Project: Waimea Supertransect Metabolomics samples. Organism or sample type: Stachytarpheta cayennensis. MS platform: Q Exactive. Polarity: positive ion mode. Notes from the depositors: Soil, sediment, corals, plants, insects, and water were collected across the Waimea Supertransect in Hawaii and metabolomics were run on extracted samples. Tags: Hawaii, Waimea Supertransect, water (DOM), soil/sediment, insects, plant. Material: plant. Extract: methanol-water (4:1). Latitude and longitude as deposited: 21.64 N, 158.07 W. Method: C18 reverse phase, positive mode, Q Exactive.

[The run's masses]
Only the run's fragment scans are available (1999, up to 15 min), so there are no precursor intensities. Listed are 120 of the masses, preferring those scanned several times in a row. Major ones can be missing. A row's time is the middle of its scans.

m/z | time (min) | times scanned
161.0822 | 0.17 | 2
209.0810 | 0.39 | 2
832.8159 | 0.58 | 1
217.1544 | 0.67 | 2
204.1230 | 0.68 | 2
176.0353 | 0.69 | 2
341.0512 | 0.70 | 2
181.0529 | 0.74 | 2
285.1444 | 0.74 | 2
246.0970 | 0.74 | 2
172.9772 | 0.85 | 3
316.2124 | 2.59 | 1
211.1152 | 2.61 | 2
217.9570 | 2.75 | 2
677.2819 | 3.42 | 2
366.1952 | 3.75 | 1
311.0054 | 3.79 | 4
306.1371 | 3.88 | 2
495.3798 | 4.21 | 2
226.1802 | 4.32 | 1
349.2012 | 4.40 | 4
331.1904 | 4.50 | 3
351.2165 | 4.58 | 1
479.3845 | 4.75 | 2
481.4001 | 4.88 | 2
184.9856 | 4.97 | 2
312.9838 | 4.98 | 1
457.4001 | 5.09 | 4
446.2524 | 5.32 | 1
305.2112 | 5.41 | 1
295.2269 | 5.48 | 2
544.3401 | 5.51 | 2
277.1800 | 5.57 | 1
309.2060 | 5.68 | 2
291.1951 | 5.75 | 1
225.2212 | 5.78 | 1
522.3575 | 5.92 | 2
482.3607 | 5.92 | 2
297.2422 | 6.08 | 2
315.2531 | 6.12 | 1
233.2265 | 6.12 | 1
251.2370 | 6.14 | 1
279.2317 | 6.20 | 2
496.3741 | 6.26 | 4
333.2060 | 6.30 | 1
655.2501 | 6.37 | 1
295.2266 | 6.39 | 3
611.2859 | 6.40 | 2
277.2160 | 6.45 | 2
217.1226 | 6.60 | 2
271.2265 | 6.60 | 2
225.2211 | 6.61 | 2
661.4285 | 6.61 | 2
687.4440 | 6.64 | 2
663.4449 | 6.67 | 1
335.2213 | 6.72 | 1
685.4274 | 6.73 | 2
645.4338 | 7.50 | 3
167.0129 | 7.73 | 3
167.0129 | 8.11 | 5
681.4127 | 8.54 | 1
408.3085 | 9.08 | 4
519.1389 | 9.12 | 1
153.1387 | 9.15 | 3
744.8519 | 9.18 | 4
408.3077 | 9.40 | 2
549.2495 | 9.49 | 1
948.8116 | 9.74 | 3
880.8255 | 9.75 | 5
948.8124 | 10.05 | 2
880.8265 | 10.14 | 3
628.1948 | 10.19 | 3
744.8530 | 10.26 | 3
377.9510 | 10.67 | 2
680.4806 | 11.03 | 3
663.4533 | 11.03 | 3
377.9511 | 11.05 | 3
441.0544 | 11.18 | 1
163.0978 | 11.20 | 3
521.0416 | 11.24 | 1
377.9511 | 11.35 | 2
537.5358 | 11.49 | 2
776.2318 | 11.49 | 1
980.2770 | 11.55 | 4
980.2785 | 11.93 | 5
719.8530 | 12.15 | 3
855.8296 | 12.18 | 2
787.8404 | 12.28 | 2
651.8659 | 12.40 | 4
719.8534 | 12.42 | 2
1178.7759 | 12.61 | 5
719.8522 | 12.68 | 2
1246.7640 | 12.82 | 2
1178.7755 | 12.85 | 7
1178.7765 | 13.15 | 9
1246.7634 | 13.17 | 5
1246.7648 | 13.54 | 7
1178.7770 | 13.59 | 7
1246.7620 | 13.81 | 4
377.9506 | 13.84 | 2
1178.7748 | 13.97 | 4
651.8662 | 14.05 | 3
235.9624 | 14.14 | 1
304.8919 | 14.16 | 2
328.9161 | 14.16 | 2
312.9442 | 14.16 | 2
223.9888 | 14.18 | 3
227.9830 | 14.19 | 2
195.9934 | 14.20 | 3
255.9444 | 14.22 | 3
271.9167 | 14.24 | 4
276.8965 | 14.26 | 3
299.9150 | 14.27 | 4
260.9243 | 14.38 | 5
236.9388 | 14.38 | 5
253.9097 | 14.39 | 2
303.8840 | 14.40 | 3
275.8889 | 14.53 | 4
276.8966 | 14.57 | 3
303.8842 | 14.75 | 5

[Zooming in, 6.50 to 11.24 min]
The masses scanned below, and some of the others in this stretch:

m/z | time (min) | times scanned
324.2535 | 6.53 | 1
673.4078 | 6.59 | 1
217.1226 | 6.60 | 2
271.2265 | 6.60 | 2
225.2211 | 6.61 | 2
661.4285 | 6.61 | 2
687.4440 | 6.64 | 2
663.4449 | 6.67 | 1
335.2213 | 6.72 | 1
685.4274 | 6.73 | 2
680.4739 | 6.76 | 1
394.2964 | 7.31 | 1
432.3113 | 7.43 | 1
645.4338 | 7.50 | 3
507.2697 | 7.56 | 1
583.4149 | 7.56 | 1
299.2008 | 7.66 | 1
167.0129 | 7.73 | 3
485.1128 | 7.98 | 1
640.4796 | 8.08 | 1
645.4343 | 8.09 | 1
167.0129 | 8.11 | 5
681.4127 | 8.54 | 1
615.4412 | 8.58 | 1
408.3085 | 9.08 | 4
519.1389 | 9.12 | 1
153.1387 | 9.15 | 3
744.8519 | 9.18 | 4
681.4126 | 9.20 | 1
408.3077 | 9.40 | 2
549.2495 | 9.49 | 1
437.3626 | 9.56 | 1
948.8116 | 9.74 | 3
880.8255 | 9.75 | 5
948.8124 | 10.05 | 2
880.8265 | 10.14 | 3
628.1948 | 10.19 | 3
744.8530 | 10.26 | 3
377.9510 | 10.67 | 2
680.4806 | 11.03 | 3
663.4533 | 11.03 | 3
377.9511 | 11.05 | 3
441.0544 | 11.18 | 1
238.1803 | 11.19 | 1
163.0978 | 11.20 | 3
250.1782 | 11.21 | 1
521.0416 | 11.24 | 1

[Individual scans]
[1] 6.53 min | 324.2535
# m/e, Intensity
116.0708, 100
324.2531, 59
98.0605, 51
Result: Ion formula C19H34NO3+; adduct and structure open. Estimated probability 1.00.
Peaks:
- 324.2531: precursor
- 116.0708: C5H10NO2+
- 98.0605: C5H8NO+

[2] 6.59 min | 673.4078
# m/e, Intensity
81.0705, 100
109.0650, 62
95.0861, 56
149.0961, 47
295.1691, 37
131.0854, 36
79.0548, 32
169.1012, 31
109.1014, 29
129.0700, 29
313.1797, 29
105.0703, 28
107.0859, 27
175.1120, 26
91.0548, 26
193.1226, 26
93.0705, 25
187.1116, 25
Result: Formula candidates: C35H62O10P+ 0.39; C42H57O7+ 0.09. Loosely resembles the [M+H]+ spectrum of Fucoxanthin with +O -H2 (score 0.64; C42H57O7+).

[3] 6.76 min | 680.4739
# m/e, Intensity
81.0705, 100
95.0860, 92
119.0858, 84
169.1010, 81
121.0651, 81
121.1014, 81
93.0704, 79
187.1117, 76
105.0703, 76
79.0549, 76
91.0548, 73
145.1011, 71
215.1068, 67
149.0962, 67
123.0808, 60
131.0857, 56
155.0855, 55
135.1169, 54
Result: Formula candidates: C38H66NO9+ 0.84. If right, neutral C38H65NO9, [M+H]+. If C38H66NO9+: fragment formulas: 215.1068 C14H15O2+, 187.1117 C13H15O+, 169.1010 C13H13+, 155.0855 C12H11+, 149.0962 C10H13O+, 145.1011 C11H13+, 135.1169 C10H15+, 131.0857 C10H11+, 123.0808 C8H11O+, 121.1014 C9H13+, 121.0651 C8H9O+, 119.0858 C9H11+, 105.0703 C8H9+, 95.0860 C7H11+, 93.0704 C7H9+, 91.0548 C7H7+, 81.0705 C6H9+, 79.0549 C6H7+.

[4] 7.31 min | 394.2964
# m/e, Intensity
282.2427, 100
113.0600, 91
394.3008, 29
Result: Formula candidates: C23H40NO4+ 0.52. If C23H40NO4+: peaks explained: 282.2427 C17H32NO2+, 113.0600 C6H9O2+.

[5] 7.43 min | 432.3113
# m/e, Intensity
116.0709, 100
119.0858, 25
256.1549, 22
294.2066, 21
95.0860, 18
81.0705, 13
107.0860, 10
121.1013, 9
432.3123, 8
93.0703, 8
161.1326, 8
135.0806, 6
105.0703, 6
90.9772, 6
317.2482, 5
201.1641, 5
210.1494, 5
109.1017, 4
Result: Ion formula C26H42NO4+; adduct and structure open. Estimated probability 0.99.
Peaks:
- 432.3123: precursor
- 317.2482: C21H33O2+
- 294.2066: C17H28NO3+
- 256.1549: C13H22NO4+
- 210.1494: C12H20NO2+
- 201.1641: C15H21+
- 161.1326: C12H17+
- 135.0806: C9H11O+
- 121.1013: C9H13+
- 119.0858: C9H11+
- 116.0709: C5H10NO2+
- 109.1017: C8H13+
- 107.0860: C8H11+
- 105.0703: C8H9+
- 95.0860: C7H11+
- 93.0703: C7H9+
- 81.0705: C6H9+

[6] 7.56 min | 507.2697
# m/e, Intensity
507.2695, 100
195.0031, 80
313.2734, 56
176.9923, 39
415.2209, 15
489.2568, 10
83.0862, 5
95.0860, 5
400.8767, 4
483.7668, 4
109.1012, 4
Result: [M+Na]+ of LPG 16:0, C22H45O9P. Estimated probability 0.92.
Peaks:
- 507.2695: precursor
- 195.0031: C3H9NaO6P+
- 176.9923: C3H7NaO5P+
- 109.1012: C8H13+
- 95.0860: C7H11+
- 83.0862: C6H11+

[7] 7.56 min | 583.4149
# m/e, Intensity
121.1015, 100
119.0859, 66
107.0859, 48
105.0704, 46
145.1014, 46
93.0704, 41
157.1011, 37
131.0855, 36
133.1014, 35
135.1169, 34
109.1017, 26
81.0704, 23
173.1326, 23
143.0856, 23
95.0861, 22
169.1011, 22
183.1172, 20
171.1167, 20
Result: Level 3: related to the [M+H]+ ion of Astaxanthin, CC(C=CC=C(C)C=CC1C(C)C(=O)C(=O)CC1(C)C)=CC=CC=C(C)C=CC=C(C)C=CC1C(C)C(=O)C(=O)CC1(C)C, with +H2 -O (-13.9793 Da). (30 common, 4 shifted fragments) Likely C40H54O3, observed as [M+H]+. Likely change: a carbonyl reduced to CH2. The formula is firmer than the structure.
Peaks:
- 183.1172: C14H15+
- 173.1326: C13H17+
- 171.1167: C13H15+
- 169.1011: C13H13+
- 157.1011: C12H13+
- 145.1014: C11H13+
- 143.0856: C11H11+
- 135.1169: C10H15+
- 133.1014: C10H13+
- 131.0855: C10H11+
- 121.1015: C9H13+
- 119.0859: C9H11+
- 109.1017: C8H13+
- 107.0859: C8H11+
- 105.0704: C8H9+
- 95.0861: C7H11+
- 93.0704: C7H9+
- 81.0704: C6H9+

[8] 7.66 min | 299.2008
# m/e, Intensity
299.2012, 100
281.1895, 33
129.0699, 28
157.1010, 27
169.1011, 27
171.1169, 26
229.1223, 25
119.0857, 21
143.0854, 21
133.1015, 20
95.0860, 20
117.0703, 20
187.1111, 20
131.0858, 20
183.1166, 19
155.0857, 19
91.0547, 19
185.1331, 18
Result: Ion formula C20H27O2+; adduct and structure open. Estimated probability 1.00.
Peaks:
- 299.2012: precursor
- 229.1223: C15H17O2+ (loss of C5H10)
- 185.1331: C14H17+
- 183.1166: C14H15+
- 171.1169: C13H15+
- 169.1011: C13H13+
- 157.1010: C12H13+
- 155.0857: C12H11+
- 143.0854: C11H11+
- 133.1015: C10H13+
- 131.0858: C10H11+
- 129.0699: C10H9+
- 119.0857: C9H11+
- 117.0703: C9H9+
- 95.0860: C7H11+
- 91.0547: C7H7+

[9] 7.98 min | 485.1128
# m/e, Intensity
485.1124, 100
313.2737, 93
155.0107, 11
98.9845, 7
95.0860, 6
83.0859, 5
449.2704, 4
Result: Tentative composition C23H21F3N2NaO3S+. This ion alone may not settle the call.

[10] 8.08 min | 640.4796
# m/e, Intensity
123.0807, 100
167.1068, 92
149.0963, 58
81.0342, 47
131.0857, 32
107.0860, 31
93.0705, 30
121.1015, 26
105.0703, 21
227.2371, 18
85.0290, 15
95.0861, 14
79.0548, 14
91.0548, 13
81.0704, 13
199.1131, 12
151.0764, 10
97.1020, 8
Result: Ion C36H66NO8+, likely [M+NH4]+ of C36H62O8; structure open. This ion alone may not settle the call. Estimated probability 0.91.
Peaks:
- 227.2371: C15H31O+
- 199.1131: C14H15O+
- 167.1068: C10H15O2+
- 151.0764: C9H11O2+
- 149.0963: C10H13O+
- 131.0857: C10H11+
- 123.0807: C8H11O+
- 121.1015: C9H13+
- 107.0860: C8H11+
- 105.0703: C8H9+
- 97.1020: C7H13+
- 95.0861: C7H11+
- 93.0705: C7H9+
- 91.0548: C7H7+
- 85.0290: C4H5O2+
- 81.0704: C6H9+
- 81.0342: C5H5O+
- 79.0548: C6H7+

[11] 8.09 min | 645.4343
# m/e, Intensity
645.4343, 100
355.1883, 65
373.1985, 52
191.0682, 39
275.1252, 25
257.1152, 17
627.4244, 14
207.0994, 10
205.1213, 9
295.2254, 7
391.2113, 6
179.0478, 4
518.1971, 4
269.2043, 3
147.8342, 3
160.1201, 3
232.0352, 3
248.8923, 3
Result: Appears at about the same time as scan 10, and the two masses fit one molecule, C36H62O8, as [M+NH4]+ there and [M+Na]+ here. That would make the ion C36H62NaO8+.
Peaks:
- 645.4343: precursor
- 627.4244: C36H60NaO7+ (loss of H2O)
- 373.1985: C20H30NaO5+
- 355.1883: C20H28NaO4+
- 295.2254: C16H32NaO3+
- 257.1152: C14H18NaO3+
- 207.0994: C10H16NaO3+
- 205.1213: C11H18NaO2+
- 191.0682: C9H12NaO3+

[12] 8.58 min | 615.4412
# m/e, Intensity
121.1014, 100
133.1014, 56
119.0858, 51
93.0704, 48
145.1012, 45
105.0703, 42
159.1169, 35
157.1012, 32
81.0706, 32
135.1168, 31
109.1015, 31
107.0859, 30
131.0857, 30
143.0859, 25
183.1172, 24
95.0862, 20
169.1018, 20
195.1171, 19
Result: Ion formula C41H59O4+; adduct and structure open. Estimated probability 0.93. Class: Prenol lipids.
Peaks:
- 195.1171: C15H15+
- 183.1172: C14H15+
- 169.1018: C13H13+
- 159.1169: C12H15+
- 157.1012: C12H13+
- 145.1012: C11H13+
- 143.0859: C11H11+
- 135.1168: C10H15+
- 133.1014: C10H13+
- 131.0857: C10H11+
- 121.1014: C9H13+
- 119.0858: C9H11+
- 109.1015: C8H13+
- 107.0859: C8H11+
- 105.0703: C8H9+
- 95.0862: C7H11+
- 93.0704: C7H9+
- 81.0706: C6H9+

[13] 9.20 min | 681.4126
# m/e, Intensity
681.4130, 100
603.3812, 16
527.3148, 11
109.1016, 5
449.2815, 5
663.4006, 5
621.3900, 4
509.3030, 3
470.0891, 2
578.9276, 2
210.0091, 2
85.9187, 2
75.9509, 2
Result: Ion C42H58NaO6+, likely [M+Na]+ of C42H58O6; structure open. Estimated probability 0.96. Class: Prenol lipids.
Peaks:
- 681.4130: precursor
- 603.3812: C40H52NaO3+ (loss of C2H6O3)
- 527.3148: C33H44NaO4+
- 509.3030: C33H42NaO3+
- 449.2815: C31H38NaO+
- 109.1016: C8H13+

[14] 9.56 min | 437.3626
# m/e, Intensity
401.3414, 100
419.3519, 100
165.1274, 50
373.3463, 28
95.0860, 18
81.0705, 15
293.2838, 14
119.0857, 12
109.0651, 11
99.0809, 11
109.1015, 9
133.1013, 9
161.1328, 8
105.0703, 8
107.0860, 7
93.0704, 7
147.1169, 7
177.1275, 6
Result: Ion formula C27H49O4+; adduct and structure open. Estimated probability 0.99.
Peaks:
- 419.3519: C27H47O3+ (loss of H2O)
- 401.3414: C27H45O2+ (loss of 2 H2O)
- 373.3463: C26H45O+ (loss of CH2O2 + H2O)
- 293.2838: C20H37O+
- 177.1275: C12H17O+
- 165.1274: C11H17O+
- 161.1328: C12H17+
- 147.1169: C11H15+
- 133.1013: C10H13+
- 119.0857: C9H11+
- 109.1015: C8H13+
- 109.0651: C7H9O+
- 107.0860: C8H11+
- 105.0703: C8H9+
- 99.0809: C6H11O+
- 95.0860: C7H11+
- 93.0704: C7H9+
- 81.0705: C6H9+

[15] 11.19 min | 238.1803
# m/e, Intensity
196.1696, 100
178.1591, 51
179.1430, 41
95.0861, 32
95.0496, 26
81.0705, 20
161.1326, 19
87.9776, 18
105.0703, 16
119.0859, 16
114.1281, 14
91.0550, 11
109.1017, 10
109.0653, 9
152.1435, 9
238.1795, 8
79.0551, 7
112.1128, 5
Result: Ion formula C14H24NO2+; adduct and structure open. Estimated probability 0.96.
Peaks:
- 238.1795: precursor
- 196.1696: C12H22NO+ (loss of C2H2O)
- 179.1430: C12H19O+ (loss of C2H5NO)
- 178.1591: C12H20N+ (loss of C2H4O2)
- 161.1326: C12H17+ (loss of C2H7NO2)
- 152.1435: C10H18N+ (loss of C4H6O2)
- 119.0859: C9H11+
- 114.1281: C7H16N+
- 112.1128: C7H14N+
- 109.1017: C8H13+
- 109.0653: C7H9O+
- 105.0703: C8H9+
- 95.0861: C7H11+
- 95.0496: C6H7O+
- 91.0550: C7H7+
- 81.0705: C6H9+
- 79.0551: C6H7+

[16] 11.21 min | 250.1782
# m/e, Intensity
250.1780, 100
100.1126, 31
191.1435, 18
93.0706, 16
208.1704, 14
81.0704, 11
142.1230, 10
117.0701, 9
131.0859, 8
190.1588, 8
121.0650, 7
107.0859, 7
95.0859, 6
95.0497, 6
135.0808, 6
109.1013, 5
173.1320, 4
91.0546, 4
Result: Unassigned.

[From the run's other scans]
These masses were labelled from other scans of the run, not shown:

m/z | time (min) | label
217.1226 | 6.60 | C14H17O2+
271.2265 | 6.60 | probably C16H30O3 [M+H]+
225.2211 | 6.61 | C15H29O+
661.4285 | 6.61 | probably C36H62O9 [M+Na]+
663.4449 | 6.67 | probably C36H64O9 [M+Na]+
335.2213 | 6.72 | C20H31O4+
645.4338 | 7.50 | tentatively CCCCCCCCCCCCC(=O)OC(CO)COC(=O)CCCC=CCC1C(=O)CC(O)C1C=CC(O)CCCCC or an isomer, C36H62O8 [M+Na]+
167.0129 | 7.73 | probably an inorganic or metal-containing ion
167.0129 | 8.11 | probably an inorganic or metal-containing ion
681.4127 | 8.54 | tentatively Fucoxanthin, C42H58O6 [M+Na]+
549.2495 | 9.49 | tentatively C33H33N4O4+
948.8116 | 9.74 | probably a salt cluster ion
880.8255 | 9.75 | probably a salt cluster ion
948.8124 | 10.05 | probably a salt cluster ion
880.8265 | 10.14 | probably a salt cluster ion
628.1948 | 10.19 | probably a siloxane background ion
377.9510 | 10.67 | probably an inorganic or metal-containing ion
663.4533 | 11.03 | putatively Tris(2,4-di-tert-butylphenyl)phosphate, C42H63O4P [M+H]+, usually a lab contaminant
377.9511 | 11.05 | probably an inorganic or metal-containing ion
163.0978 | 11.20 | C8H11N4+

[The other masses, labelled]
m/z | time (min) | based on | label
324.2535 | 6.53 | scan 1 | C19H34NO3+
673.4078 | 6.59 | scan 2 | unknown
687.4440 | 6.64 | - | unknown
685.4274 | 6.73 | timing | probably [M+2Na-H]+ of the molecule that gives 663.4449 (C36H64O9)
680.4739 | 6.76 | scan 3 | unknown
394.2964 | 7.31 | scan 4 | unknown
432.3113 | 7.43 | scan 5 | C26H42NO4+
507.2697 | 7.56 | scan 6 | LPG 16:0, C22H45O9P [M+Na]+
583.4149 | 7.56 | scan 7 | probably C40H54O3 [M+H]+
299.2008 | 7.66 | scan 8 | C20H27O2+
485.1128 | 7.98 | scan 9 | tentatively C23H21F3N2NaO3S+
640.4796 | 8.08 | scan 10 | probably C36H62O8 [M+NH4]+
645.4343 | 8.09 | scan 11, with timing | probably [M+Na]+ of the molecule that gives 640.4796 (C36H62O8)
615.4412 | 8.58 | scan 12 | C41H59O4+
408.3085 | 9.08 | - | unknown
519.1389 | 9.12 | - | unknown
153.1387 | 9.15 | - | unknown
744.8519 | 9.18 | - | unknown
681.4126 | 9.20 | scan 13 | probably C42H58O6 [M+Na]+
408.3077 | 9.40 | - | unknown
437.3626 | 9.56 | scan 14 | C27H49O4+
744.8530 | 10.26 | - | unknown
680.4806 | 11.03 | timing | probably [M+NH4]+ of the molecule that gives 663.4533 (putatively Tris(2,4-di-tert-butylphenyl)phosphate), usually a lab contaminant
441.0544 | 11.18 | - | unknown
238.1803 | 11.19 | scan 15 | C14H24NO2+
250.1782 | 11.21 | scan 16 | unknown
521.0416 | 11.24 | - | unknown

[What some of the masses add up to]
- At 6.67 min, 2 masses probably come from one molecule, C36H64O9: 663.4449 [M+Na]+ and 685.4274 [M+2Na-H]+.
- At 8.08 min, 2 masses probably come from one molecule, C36H62O8: 640.4796 [M+NH4]+ and 645.4343 [M+Na]+.
- At 11.03 min, 2 masses probably come from one molecule, putatively Tris(2,4-di-tert-butylphenyl)phosphate (C42H63O4P), usually a lab contaminant: 663.4533 [M+H]+ and 680.4806 [M+NH4]+.